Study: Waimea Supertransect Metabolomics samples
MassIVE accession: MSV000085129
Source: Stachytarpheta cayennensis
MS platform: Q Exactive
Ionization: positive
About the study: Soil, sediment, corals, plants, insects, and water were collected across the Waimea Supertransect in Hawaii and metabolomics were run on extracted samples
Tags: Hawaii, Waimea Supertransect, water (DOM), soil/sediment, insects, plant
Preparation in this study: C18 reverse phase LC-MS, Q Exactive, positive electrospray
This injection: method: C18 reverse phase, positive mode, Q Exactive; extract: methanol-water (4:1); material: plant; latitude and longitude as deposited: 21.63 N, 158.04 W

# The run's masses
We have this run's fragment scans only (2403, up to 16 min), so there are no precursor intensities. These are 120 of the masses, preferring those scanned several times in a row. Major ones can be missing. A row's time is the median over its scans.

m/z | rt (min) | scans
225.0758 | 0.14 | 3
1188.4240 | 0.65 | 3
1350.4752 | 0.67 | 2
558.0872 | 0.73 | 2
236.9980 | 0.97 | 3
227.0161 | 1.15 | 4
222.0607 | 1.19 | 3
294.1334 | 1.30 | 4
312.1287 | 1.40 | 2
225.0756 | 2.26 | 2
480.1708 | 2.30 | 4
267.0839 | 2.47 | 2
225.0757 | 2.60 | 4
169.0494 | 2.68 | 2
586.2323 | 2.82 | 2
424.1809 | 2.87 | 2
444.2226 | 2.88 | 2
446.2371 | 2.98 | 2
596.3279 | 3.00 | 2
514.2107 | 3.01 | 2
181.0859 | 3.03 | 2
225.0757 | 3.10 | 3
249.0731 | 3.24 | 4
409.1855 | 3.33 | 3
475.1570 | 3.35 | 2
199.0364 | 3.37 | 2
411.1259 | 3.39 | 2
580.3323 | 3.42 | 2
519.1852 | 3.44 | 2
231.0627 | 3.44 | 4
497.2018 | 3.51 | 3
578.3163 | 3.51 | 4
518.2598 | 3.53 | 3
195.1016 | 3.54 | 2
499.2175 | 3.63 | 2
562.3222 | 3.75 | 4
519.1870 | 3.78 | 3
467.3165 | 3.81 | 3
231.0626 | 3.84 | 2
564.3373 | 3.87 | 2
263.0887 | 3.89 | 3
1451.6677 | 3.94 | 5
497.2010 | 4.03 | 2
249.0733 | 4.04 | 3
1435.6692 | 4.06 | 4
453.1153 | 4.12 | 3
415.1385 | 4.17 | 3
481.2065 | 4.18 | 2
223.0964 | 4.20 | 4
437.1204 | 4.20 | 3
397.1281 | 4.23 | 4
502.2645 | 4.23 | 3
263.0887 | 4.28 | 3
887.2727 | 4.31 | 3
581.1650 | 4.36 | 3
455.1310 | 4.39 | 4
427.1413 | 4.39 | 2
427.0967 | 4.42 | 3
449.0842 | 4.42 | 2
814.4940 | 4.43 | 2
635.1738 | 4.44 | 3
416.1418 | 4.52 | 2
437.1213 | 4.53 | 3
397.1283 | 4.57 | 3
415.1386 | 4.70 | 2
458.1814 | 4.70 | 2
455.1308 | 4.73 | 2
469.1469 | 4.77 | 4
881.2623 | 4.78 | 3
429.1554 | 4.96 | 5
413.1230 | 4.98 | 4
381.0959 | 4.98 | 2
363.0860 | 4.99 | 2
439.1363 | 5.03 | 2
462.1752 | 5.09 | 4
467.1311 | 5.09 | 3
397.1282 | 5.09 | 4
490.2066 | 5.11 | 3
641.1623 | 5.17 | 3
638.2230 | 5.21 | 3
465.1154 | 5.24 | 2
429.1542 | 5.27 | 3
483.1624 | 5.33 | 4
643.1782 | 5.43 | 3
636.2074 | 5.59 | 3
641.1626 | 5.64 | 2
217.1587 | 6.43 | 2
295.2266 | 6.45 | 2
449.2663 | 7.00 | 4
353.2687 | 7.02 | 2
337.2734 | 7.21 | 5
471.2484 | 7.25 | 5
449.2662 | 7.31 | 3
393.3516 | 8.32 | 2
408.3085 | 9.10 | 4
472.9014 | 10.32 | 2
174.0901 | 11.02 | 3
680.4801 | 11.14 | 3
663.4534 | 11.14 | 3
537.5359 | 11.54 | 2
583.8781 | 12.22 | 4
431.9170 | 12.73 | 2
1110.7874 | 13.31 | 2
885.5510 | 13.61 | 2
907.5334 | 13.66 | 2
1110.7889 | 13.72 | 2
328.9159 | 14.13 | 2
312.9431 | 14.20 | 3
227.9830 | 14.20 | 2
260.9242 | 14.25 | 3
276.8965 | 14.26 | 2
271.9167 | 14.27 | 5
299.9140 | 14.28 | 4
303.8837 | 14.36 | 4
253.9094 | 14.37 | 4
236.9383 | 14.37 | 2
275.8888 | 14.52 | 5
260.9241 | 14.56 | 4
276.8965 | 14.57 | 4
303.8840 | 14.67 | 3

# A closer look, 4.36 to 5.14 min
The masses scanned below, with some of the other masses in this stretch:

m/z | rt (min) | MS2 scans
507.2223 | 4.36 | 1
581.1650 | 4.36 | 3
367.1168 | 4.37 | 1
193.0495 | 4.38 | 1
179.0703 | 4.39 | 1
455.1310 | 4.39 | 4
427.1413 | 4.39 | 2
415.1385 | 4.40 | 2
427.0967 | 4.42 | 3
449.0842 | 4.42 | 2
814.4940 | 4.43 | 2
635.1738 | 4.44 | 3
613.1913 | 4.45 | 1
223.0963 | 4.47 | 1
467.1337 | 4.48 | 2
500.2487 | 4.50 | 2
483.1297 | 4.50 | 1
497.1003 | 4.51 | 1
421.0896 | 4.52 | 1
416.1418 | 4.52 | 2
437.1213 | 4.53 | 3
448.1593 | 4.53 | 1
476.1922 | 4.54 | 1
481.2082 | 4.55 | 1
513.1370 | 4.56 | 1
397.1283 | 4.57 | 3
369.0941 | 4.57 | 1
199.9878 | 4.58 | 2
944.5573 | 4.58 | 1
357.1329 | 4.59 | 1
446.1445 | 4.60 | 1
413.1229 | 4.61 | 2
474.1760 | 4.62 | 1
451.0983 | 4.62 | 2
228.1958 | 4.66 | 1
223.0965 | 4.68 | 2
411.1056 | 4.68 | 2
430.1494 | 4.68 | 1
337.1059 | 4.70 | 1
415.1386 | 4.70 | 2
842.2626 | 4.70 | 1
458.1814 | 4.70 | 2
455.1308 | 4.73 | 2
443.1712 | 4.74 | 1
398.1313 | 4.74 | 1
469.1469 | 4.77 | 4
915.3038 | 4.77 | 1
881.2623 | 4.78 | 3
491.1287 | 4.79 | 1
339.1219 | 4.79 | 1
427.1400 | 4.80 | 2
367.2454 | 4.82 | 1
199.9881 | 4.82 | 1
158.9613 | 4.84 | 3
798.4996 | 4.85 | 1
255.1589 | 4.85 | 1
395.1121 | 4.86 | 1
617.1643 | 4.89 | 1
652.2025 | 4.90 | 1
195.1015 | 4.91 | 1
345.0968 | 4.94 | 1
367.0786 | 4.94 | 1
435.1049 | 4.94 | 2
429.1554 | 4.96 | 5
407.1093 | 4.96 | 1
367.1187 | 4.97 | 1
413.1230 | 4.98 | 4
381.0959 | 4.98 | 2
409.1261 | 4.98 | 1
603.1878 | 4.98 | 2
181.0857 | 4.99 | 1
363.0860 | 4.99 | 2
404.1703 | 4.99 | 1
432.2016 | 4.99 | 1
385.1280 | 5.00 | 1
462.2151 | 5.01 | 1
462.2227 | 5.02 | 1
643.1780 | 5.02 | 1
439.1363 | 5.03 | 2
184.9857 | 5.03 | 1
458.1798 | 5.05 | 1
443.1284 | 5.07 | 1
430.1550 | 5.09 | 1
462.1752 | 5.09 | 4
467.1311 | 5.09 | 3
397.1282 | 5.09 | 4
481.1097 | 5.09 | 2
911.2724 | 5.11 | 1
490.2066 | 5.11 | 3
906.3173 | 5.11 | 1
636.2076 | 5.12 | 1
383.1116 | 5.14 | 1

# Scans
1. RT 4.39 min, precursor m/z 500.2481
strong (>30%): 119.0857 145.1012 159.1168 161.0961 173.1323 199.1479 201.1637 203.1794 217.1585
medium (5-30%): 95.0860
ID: Likely formula C24H34O10 ([M+NH4]+, ion C24H38NO10+). (p = 0.98).
Peak formulas, by exact mass: m/z 217.1585 C15H21O+; m/z 203.1794 C15H23+; m/z 201.1637 C15H21+; m/z 199.1479 C15H19+; m/z 173.1323 C13H17+; m/z 161.0961 C11H13O+; m/z 159.1168 C12H15+; m/z 145.1012 C11H13+; m/z 119.0857 C9H11+; m/z 95.0860 C7H11+

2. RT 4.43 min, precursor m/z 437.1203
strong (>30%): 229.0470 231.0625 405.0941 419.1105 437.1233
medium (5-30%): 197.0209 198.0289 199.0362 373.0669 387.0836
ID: Likely formula C22H22O8 ([M+Na]+, ion C22H22NaO8+). (p = 0.89).
Peak formulas, by exact mass: m/z 437.1233 C22H22NaO8+ (precursor); m/z 419.1105 C22H20NaO7+; m/z 405.0941 C21H18NaO7+; m/z 231.0625 C11H12NaO4+; m/z 229.0470 C11H10NaO4+; m/z 199.0362 C10H8NaO3+; m/z 198.0289 C10H7NaO3+•; m/z 197.0209 C10H6NaO3+

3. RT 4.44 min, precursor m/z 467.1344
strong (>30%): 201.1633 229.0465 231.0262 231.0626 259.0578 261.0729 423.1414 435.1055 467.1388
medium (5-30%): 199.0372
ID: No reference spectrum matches. Formula: undetermined.

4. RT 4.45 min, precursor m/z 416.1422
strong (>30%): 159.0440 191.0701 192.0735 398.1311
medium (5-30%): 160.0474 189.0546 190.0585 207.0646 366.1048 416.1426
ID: Ion formula C22H23O8+; adduct and structure open. The selected precursor is its M+1 isotope peak.

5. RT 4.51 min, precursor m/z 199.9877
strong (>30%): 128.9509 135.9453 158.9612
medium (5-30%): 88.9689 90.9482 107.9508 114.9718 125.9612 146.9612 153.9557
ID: Likely inorganic or metal-containing ion. (p = 0.80)

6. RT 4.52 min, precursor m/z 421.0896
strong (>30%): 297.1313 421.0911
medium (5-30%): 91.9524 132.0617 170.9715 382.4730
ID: Ion formula probably C21H18NaO8+. Possibly formed in the source.

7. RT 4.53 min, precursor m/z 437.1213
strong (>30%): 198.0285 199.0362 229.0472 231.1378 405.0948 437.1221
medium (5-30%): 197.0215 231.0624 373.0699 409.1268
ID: Ion formula C24H21O8+; adduct and structure open. Possibly formed in the source.

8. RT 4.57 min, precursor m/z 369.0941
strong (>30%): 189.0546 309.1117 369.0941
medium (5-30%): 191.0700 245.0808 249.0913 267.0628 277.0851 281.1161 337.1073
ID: Ion formula probably C18H18NaO7+. (p = 0.79).
Peak formulas, by exact mass: m/z 369.0941 C18H18NaO7+ (precursor); m/z 281.1161 C16H18NaO3+; m/z 267.0628 C14H12NaO4+; m/z 249.0913 C17H13O2+; m/z 245.0808 C14H13O4+; m/z 191.0700 C11H11O3+; m/z 189.0546 C11H9O3+

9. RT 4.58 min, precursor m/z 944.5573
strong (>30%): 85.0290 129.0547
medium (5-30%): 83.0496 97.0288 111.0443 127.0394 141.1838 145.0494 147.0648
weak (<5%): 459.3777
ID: Likely formula C48H78O17 ([M+NH4]+, ion C48H82NO17+). (p = 0.94).
Structure candidates for C48H78O17 [M+NH4]+, most likely first: CC1OC(OC2C(O)C(CO)OC(OC3CCC4(C)C(CCC5(C)C4CC=C4C6CC(C)(C)CCC6(C(=O)OC6OC(CO)C(O)C(O)C6O)CCC45C)C3(C)C)C2O)C(O)C(O)C1O (26%); CC1OC(OC2C(OC3C(OC4CCC5(C)C(CCC6(C)C5CC=C5C7CC(C)(C)CCC7(C(=O)O)CCC56C)C4(C)C)OC(CO)C(O)C3O)OC(CO)C(O)C2O)C(O)C(O)C1O (17%); CC1OC(OC2C(CO)OC(OCC3OC(OC4CCC5(C)C(CCC6(C)C5CC=C5C7CC(C)(C)CCC7(C(=O)O)CCC56C)C4(C)C)C(O)C(O)C3O)C(O)C2O)C(O)C(O)C1O (11%); CC1OC(OC2C(O)C(CO)OC(OC3C(OC4CCC5(C)C(CCC6(C)C5CC=C5C7CC(C)(C)CCC7(C(=O)O)CCC56C)C4(C)C)OC(CO)C(O)C3O)C2O)C(O)C(O)C1O (8%); other (38%)
Peak formulas, by exact mass: m/z 147.0648 C6H11O4+; m/z 145.0494 C6H9O4+; m/z 129.0547 C6H9O3+; m/z 127.0394 C6H7O3+; m/z 111.0443 C6H7O2+; m/z 97.0288 C5H5O2+; m/z 85.0290 C4H5O2+; m/z 83.0496 C5H7O+

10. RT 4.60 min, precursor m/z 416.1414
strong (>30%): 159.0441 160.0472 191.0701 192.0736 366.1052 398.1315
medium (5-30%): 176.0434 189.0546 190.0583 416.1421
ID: Ion formula C22H23O8+; adduct and structure open. The selected precursor is its M+1 isotope peak.

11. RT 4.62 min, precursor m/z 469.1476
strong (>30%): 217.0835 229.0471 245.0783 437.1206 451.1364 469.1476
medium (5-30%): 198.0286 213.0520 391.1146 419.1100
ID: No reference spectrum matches. Ranked ion formulas (unconfirmed): C23H26NaO9+ 0.34.

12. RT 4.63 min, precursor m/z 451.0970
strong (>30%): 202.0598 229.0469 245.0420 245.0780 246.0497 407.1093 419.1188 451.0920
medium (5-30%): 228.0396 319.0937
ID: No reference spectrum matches. Ranked ion formulas (unconfirmed): C15H25NaO12P+ 0.25.

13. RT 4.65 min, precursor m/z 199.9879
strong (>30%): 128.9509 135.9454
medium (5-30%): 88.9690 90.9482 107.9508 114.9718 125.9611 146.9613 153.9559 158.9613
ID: Likely inorganic or metal-containing ion. (p = 0.80)

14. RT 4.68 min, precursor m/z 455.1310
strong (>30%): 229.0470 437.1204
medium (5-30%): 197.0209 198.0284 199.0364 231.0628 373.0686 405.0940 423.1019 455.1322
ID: Ion formula probably C22H24NaO9+. (p = 0.66).
Peak formulas, by exact mass: m/z 455.1322 C22H24NaO9+ (precursor); m/z 437.1204 C22H22NaO8+; m/z 231.0628 C11H12NaO4+; m/z 229.0470 C11H10NaO4+; m/z 199.0364 C10H8NaO3+; m/z 198.0284 C10H7NaO3+•; m/z 197.0209 C10H6NaO3+

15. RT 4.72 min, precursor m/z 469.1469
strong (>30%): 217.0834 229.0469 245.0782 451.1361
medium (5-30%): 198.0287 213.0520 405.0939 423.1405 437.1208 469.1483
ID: Ion formula probably C23H26NaO9+. Possibly formed in the source. (p = 0.77).
Peak formulas, by exact mass: m/z 469.1483 C23H26NaO9+ (precursor); m/z 451.1361 C23H24NaO8+; m/z 437.1208 C22H22NaO8+; m/z 245.0782 C12H14NaO4+; m/z 229.0469 C11H10NaO4+; m/z 217.0834 C11H14NaO3+; m/z 213.0520 C11H10NaO3+

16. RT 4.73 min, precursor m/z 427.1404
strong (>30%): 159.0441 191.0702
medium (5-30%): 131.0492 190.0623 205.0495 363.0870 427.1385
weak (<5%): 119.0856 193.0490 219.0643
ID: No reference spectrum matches. Ranked ion formulas (unconfirmed): C24H19N4O4+ 0.11.

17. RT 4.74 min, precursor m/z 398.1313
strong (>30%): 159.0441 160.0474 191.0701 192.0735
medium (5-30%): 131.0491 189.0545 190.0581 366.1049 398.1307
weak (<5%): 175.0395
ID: Ion formula C22H21O7+; adduct and structure open. The selected precursor is its M+1 isotope peak.

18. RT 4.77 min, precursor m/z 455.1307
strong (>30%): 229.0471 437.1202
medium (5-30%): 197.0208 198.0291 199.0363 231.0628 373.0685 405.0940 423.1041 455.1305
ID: Ion formula probably C22H24NaO9+. (p = 0.66).
Peak formulas, by exact mass: m/z 455.1305 C22H24NaO9+ (precursor); m/z 437.1202 C22H22NaO8+; m/z 231.0628 C11H12NaO4+; m/z 229.0471 C11H10NaO4+; m/z 199.0363 C10H8NaO3+; m/z 198.0291 C10H7NaO3+•; m/z 197.0208 C10H6NaO3+

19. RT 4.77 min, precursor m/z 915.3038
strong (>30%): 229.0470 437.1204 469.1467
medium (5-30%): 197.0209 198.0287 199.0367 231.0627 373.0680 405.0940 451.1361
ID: Ion formula probably C46H52NaO18+. (p = 0.80).
Peak formulas, by exact mass: m/z 469.1467 C23H26NaO9+; m/z 451.1361 C23H24NaO8+; m/z 437.1204 C22H22NaO8+; m/z 405.0940 C21H18NaO7+; m/z 373.0680 C20H14NaO6+; m/z 231.0627 C11H12NaO4+; m/z 229.0470 C11H10NaO4+; m/z 199.0367 C10H8NaO3+; m/z 197.0209 C10H6NaO3+

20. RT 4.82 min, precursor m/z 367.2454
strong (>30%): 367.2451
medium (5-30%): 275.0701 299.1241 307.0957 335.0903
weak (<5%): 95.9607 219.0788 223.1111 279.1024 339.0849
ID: Ion formula C19H36NaO5+; adduct and structure open. Another ion of the same compound would help confirm this.

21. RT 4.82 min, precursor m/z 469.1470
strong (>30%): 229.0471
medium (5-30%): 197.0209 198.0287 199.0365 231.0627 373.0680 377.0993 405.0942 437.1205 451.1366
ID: Ion formula probably C23H26NaO9+. Possibly formed in the source. (p = 0.77).
Peak formulas, by exact mass: m/z 451.1366 C23H24NaO8+; m/z 437.1205 C22H22NaO8+; m/z 377.0993 C20H18NaO6+; m/z 231.0627 C11H12NaO4+; m/z 229.0471 C11H10NaO4+; m/z 199.0365 C10H8NaO3+; m/z 198.0287 C10H7NaO3+•; m/z 197.0209 C10H6NaO3+

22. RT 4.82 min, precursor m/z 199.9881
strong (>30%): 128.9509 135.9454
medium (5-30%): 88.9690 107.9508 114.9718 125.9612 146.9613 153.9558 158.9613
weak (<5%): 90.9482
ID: Likely inorganic or metal-containing ion. (p = 0.80)

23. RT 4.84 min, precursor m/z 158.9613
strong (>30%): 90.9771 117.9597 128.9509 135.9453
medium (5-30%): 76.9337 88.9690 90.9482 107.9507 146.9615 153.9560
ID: Likely inorganic or metal-containing ion. (p = 0.80)

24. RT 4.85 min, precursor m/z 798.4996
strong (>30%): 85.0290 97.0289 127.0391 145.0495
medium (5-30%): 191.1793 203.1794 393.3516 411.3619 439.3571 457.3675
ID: Likely formula C42H68O13 ([M+NH4]+, ion C42H72NO13+). (p = 0.99). Class: Prenol lipids.
Structure candidates for C42H68O13 [M+NH4]+, most likely first: CC1(C)CCC2(C(=O)O)CCC3(C)C(=CCC4C5(C)CCC(OC6OC(CO)C(OC7OC(CO)C(O)C(O)C7O)C(O)C6O)C(C)(C)C5CCC43C)C2C1 (5%); Acutoside a, CC1(C)CCC2(C(=O)O)CCC3(C)C(=CCC4C5(C)CCC(OC6OC(CO)C(O)C(O)C6OC6OC(CO)C(O)C(O)C6O)C(C)(C)C5CCC43C)C2C1 (5%); CC1(C)CCC2(C(=O)OC3OC(COC4OC(CO)C(O)C(O)C4O)C(O)C(O)C3O)CCC3(C)C(=CCC4C5(C)CCC(O)C(C)(C)C5CCC43C)C2C1 (5%); CC1(C)CCC2(C(=O)O)CCC3(C)C(=CCC4C5(C)CCC(OC6OC(COC7OC(CO)C(O)C(O)C7O)C(O)C(O)C6O)C(C)(C)C5CCC43C)C2C1 (3%); other (82%)
Peak formulas, by exact mass: m/z 457.3675 C30H49O3+; m/z 439.3571 C30H47O2+; m/z 411.3619 C29H47O+; m/z 393.3516 C29H45+; m/z 203.1794 C15H23+; m/z 191.1793 C14H23+; m/z 145.0495 C6H9O4+; m/z 127.0391 C6H7O3+; m/z 97.0289 C5H5O2+; m/z 85.0290 C4H5O2+

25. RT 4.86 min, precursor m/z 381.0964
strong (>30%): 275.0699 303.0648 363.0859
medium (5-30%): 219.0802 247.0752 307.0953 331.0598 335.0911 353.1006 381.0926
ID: Ion formula probably C21H17O7+. (p = 0.66).
Peak formulas, by exact mass: m/z 363.0859 C21H15O6+; m/z 335.0911 C20H15O5+; m/z 331.0598 C20H11O5+; m/z 303.0648 C19H11O4+; m/z 275.0699 C18H11O3+; m/z 247.0752 C17H11O2+; m/z 219.0802 C16H11O+

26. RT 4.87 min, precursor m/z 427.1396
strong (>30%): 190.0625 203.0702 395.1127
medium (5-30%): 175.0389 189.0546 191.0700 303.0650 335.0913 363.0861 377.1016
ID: Likely metal adduct ion. (p = 0.53)

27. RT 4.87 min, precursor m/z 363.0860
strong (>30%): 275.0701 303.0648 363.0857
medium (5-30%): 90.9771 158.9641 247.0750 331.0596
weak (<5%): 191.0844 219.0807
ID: Ion formula probably C21H15O6+. (p = 0.81).
Peak formulas, by exact mass: m/z 363.0857 C21H15O6+ (precursor); m/z 331.0596 C20H11O5+; m/z 303.0648 C19H11O4+; m/z 275.0701 C18H11O3+; m/z 247.0750 C17H11O2+; m/z 219.0807 C16H11O+

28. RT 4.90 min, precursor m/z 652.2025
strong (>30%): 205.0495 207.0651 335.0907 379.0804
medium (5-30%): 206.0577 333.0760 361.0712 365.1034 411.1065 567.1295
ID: Likely formula C33H30O13 ([M+NH4]+, ion C33H34NO13+). (p = 0.87).
Peak formulas, by exact mass: m/z 567.1295 C32H23O10+; m/z 365.1034 C21H17O6+; m/z 361.0712 C21H13O6+; m/z 333.0760 C20H13O5+; m/z 207.0651 C11H11O4+; m/z 206.0577 C11H10O4+•; m/z 205.0495 C11H9O4+

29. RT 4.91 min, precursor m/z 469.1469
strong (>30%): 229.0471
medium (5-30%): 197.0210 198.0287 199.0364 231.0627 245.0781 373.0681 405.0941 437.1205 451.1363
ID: Ion formula probably C23H26NaO9+. Possibly formed in the source. (p = 0.69).
Peak formulas, by exact mass: m/z 451.1363 C23H24NaO8+; m/z 437.1205 C22H22NaO8+; m/z 245.0781 C12H14NaO4+; m/z 231.0627 C11H12NaO4+; m/z 229.0471 C11H10NaO4+; m/z 199.0364 C10H8NaO3+; m/z 198.0287 C10H7NaO3+•; m/z 197.0210 C10H6NaO3+

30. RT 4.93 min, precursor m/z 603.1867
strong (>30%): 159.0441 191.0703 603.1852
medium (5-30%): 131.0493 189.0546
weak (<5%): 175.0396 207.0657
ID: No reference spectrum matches. Ranked ion formulas (unconfirmed): C33H31O11+ 0.56. Top candidate: [M+H]+ of C33H30O11. Under C33H31O11+: fragment formulas: 191.0703 C11H11O3+, 189.0546 C11H9O3+, 159.0441 C10H7O2+, 131.0493 C9H7O+.

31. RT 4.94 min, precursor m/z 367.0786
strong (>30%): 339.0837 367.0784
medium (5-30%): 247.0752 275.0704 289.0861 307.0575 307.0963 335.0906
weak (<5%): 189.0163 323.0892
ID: Likely formula C18H16O7 ([M+Na]+, ion C18H16NaO7+). (p = 0.93).
Peak formulas, by exact mass: m/z 367.0784 C18H16NaO7+ (precursor); m/z 339.0837 C17H16NaO6+; m/z 323.0892 C17H16NaO5+; m/z 307.0575 C16H12NaO5+; m/z 275.0704 C18H11O3+; m/z 247.0752 C17H11O2+; m/z 189.0163 C8H6NaO4+

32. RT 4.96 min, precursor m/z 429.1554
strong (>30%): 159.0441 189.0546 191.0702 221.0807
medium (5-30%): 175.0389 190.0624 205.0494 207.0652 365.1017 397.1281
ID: Likely formula C23H24O8 ([M+H]+, ion C23H25O8+). (p = 0.87).
Structure candidates for C23H24O8 [M+H]+, most likely first: COC(=O)C=Cc1ccc(OCOc2ccc(C=CC(=O)OC)cc2OC)c(OC)c1 (18%); COC(=O)C=Cc1cc(OC)c2c(c1)C(C(=O)OC)C(c1ccc(OC)c(OC)c1)O2 (7%); other (75%)
Peak formulas, by exact mass: m/z 397.1281 C22H21O7+; m/z 365.1017 C21H17O6+; m/z 221.0807 C12H13O4+; m/z 207.0652 C11H11O4+; m/z 205.0494 C11H9O4+; m/z 191.0702 C11H11O3+; m/z 190.0624 C11H10O3+•; m/z 189.0546 C11H9O3+; m/z 175.0389 C10H7O3+; m/z 159.0441 C10H7O2+

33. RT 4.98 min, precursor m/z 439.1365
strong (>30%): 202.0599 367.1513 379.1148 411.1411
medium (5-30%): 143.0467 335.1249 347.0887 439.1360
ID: Likely formula C22H24O8 ([M+Na]+, ion C22H24NaO8+). (p = 0.81).
Peak formulas, by exact mass: m/z 439.1360 C22H24NaO8+ (precursor); m/z 411.1411 C21H24NaO7+; m/z 379.1148 C20H20NaO6+; m/z 367.1513 C20H24NaO5+; m/z 347.0887 C19H16NaO5+; m/z 335.1249 C19H20NaO4+; m/z 202.0599 C10H11NaO3+•; m/z 143.0467 C8H8NaO+

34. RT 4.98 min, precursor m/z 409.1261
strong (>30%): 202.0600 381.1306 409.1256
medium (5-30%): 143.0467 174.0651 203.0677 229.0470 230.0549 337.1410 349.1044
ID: Likely formula C21H22O7 ([M+Na]+, ion C21H22NaO7+). (p = 0.86).
Peak formulas, by exact mass: m/z 409.1256 C21H22NaO7+ (precursor); m/z 381.1306 C20H22NaO6+; m/z 349.1044 C19H18NaO5+; m/z 337.1410 C19H22NaO4+; m/z 230.0549 C11H11NaO4+•; m/z 229.0470 C11H10NaO4+; m/z 203.0677 C10H12NaO3+; m/z 202.0600 C10H11NaO3+•; m/z 143.0467 C8H8NaO+

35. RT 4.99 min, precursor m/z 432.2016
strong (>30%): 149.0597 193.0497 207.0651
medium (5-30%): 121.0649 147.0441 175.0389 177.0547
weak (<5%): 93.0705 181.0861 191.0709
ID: Ion formula C23H30NO7+; adduct and structure open. (p = 0.96).
Peak formulas, by exact mass: m/z 207.0651 C11H11O4+; m/z 193.0497 C10H9O4+; m/z 191.0709 C11H11O3+; m/z 181.0861 C10H13O3+; m/z 177.0547 C10H9O3+; m/z 175.0389 C10H7O3+; m/z 149.0597 C9H9O2+; m/z 147.0441 C9H7O2+; m/z 121.0649 C8H9O+; m/z 93.0705 C7H9+

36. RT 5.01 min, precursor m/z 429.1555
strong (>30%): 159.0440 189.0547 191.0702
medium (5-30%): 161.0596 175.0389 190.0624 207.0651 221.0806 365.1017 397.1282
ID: Likely formula C23H24O8 ([M+H]+, ion C23H25O8+). (p = 0.88).
Structure candidates for C23H24O8 [M+H]+, most likely first: COC(=O)C=Cc1ccc(OCOc2ccc(C=CC(=O)OC)cc2OC)c(OC)c1 (18%); COC(=O)C=Cc1cc(OC)c2c(c1)C(C(=O)OC)C(c1ccc(OC)c(OC)c1)O2 (7%); other (75%)
Peak formulas, by exact mass: m/z 397.1282 C22H21O7+; m/z 365.1017 C21H17O6+; m/z 221.0806 C12H13O4+; m/z 207.0651 C11H11O4+; m/z 191.0702 C11H11O3+; m/z 190.0624 C11H10O3+•; m/z 189.0547 C11H9O3+; m/z 175.0389 C10H7O3+; m/z 161.0596 C10H9O2+; m/z 159.0440 C10H7O2+

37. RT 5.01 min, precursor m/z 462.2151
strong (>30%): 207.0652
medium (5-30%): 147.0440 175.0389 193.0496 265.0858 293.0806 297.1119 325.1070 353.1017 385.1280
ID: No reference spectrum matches. Ranked ion formulas (unconfirmed): C23H33N3O5P+ 0.15.

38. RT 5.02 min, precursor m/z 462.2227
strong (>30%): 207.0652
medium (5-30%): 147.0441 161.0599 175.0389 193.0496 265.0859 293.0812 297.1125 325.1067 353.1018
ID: Ion formula probably C23H32N3O7+. (p = 0.55).
Peak formulas, by exact mass: m/z 297.1125 C18H17O4+; m/z 207.0652 C11H11O4+; m/z 193.0496 C10H9O4+; m/z 175.0389 C10H7O3+; m/z 161.0599 C10H9O2+; m/z 147.0441 C9H7O2+

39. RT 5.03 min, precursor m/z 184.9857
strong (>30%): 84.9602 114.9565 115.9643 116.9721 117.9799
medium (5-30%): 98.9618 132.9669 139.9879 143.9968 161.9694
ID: Likely inorganic or metal-containing ion. (p = 0.80)

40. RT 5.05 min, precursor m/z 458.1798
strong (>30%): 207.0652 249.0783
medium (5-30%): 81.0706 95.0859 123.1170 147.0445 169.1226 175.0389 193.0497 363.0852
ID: Ion formula probably C24H28NO8+. This scan alone may not settle the call. (p = 0.77).
Peak formulas, by exact mass: m/z 249.0783 C16H11NO2+•; m/z 207.0652 C11H11O4+; m/z 193.0497 C10H9O4+; m/z 175.0389 C10H7O3+; m/z 169.1226 C10H17O2+; m/z 147.0445 C9H7O2+; m/z 123.1170 C9H15+; m/z 95.0859 C7H11+; m/z 81.0706 C6H9+

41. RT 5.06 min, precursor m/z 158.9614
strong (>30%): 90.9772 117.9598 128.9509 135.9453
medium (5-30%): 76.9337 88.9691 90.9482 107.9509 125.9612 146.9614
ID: Likely salt cluster ion. (p = 0.80)

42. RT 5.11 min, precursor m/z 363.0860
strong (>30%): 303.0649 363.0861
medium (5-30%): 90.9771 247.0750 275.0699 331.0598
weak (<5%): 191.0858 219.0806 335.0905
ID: Ion formula probably C21H15O6+. (p = 0.81).
Peak formulas, by exact mass: m/z 363.0861 C21H15O6+ (precursor); m/z 331.0598 C20H11O5+; m/z 303.0649 C19H11O4+; m/z 275.0699 C18H11O3+; m/z 247.0750 C17H11O2+; m/z 219.0806 C16H11O+

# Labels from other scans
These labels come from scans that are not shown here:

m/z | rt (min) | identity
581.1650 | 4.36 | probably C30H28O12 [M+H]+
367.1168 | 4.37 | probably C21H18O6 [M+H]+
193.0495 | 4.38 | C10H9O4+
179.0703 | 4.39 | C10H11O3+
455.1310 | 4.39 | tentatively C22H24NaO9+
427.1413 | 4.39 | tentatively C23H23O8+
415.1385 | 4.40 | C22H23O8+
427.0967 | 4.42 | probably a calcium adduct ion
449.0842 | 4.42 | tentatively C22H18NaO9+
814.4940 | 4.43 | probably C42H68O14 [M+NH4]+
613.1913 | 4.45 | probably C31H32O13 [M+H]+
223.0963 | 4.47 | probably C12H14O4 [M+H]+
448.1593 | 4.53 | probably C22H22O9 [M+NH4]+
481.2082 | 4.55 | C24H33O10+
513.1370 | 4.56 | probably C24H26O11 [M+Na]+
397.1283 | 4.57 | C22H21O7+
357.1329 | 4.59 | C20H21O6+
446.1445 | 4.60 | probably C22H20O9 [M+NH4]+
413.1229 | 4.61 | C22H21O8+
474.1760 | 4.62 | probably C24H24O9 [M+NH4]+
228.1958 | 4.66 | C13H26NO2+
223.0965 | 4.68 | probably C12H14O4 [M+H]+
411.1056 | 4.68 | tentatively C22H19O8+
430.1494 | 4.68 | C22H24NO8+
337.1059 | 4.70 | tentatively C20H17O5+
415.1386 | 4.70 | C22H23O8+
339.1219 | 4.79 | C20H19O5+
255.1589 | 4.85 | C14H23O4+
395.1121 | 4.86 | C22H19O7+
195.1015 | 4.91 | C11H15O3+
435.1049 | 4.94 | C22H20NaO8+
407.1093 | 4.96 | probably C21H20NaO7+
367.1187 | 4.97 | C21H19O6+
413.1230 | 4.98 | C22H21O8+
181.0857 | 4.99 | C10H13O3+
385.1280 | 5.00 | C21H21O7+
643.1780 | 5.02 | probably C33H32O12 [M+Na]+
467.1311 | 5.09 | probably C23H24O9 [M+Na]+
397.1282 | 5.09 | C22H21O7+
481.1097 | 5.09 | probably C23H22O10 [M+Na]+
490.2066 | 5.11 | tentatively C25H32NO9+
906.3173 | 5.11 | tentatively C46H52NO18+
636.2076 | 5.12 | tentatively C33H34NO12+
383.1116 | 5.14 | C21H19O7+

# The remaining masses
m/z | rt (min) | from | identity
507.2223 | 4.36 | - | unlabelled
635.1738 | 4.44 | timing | probably [M+Na]+ of the molecule that gives 613.1913 (C31H32O13)
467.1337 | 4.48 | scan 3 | unlabelled
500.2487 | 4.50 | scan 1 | probably C24H34O10 [M+NH4]+
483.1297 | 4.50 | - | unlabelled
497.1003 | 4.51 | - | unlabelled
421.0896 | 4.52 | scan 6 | tentatively C21H18NaO8+
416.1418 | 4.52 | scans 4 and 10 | perhaps an isotope peak of C22H23O8+
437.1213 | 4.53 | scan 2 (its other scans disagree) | probably C22H22O8 [M+Na]+
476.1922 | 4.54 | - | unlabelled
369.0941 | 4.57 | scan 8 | tentatively C18H18NaO7+
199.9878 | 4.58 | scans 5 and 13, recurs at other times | probably an inorganic or metal-containing ion (perhaps background, or a peak's tail)
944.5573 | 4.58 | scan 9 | probably C48H78O17 [M+NH4]+
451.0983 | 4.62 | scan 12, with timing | probably [M+Na]+ of the molecule that gives 446.1445 (C22H20O9)
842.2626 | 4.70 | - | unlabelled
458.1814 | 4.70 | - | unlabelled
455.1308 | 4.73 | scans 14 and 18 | tentatively C22H24NaO9+
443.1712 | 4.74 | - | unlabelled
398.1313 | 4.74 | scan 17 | perhaps an isotope peak of C22H21O7+
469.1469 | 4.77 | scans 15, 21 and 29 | tentatively C23H26NaO9+
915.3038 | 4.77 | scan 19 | tentatively C46H52NaO18+
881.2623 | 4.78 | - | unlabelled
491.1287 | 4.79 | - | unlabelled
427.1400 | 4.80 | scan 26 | probably a metal adduct ion
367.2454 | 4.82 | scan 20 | probably C19H36NaO5+
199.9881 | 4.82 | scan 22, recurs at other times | probably an inorganic or metal-containing ion (perhaps background, or a peak's tail)
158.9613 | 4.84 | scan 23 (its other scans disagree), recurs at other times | probably an inorganic or metal-containing ion (perhaps background, or a peak's tail)
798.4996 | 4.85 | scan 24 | probably C42H68O13 [M+NH4]+
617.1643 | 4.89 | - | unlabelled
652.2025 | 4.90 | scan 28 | probably C33H30O13 [M+NH4]+
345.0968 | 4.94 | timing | probably [M+H]+ of the molecule that gives 367.0786 (C18H16O7)
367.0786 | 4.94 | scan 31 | probably C18H16O7 [M+Na]+
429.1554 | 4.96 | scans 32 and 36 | probably C23H24O8 [M+H]+
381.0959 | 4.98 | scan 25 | tentatively C21H17O7+
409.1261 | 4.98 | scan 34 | probably C21H22O7 [M+Na]+
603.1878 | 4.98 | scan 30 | unlabelled
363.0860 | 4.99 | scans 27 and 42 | tentatively C21H15O6+
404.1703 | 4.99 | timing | probably [M+NH4]+ of the molecule that gives 409.1261 (C21H22O7)
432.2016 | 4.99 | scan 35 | C23H30NO7+
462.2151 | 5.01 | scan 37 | unlabelled
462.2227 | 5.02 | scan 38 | tentatively C23H32N3O7+
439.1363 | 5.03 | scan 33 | probably C22H24O8 [M+Na]+
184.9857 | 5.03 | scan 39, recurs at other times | probably an inorganic or metal-containing ion (perhaps background, or a peak's tail)
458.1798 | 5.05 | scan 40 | tentatively C24H28NO8+
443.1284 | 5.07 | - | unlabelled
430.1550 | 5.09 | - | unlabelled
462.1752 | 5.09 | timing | probably [M+NH4]+ of the molecule that gives 467.1311 (C23H24O9)
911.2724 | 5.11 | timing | probably [2M+Na]+ of the molecule that gives 467.1311 (C23H24O9)

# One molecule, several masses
- At 4.45 min, 2 masses probably come from one molecule, C31H32O13: 613.1913 [M+H]+ and 635.1738 [M+Na]+.
- At 4.60 min, 2 masses probably come from one molecule, C22H20O9: 446.1445 [M+NH4]+ and 451.0983 [M+Na]+.
- At 4.94 min, 2 masses probably come from one molecule, C18H16O7: 367.0786 [M+Na]+ and 345.0968 [M+H]+.
- At 4.98 min, 2 masses probably come from one molecule, C21H22O7: 409.1261 [M+Na]+ and 404.1703 [M+NH4]+.
- At 5.09 min, 3 masses probably come from one molecule, C23H24O9: 467.1311 [M+Na]+, 462.1752 [M+NH4]+ and 911.2724 [2M+Na]+.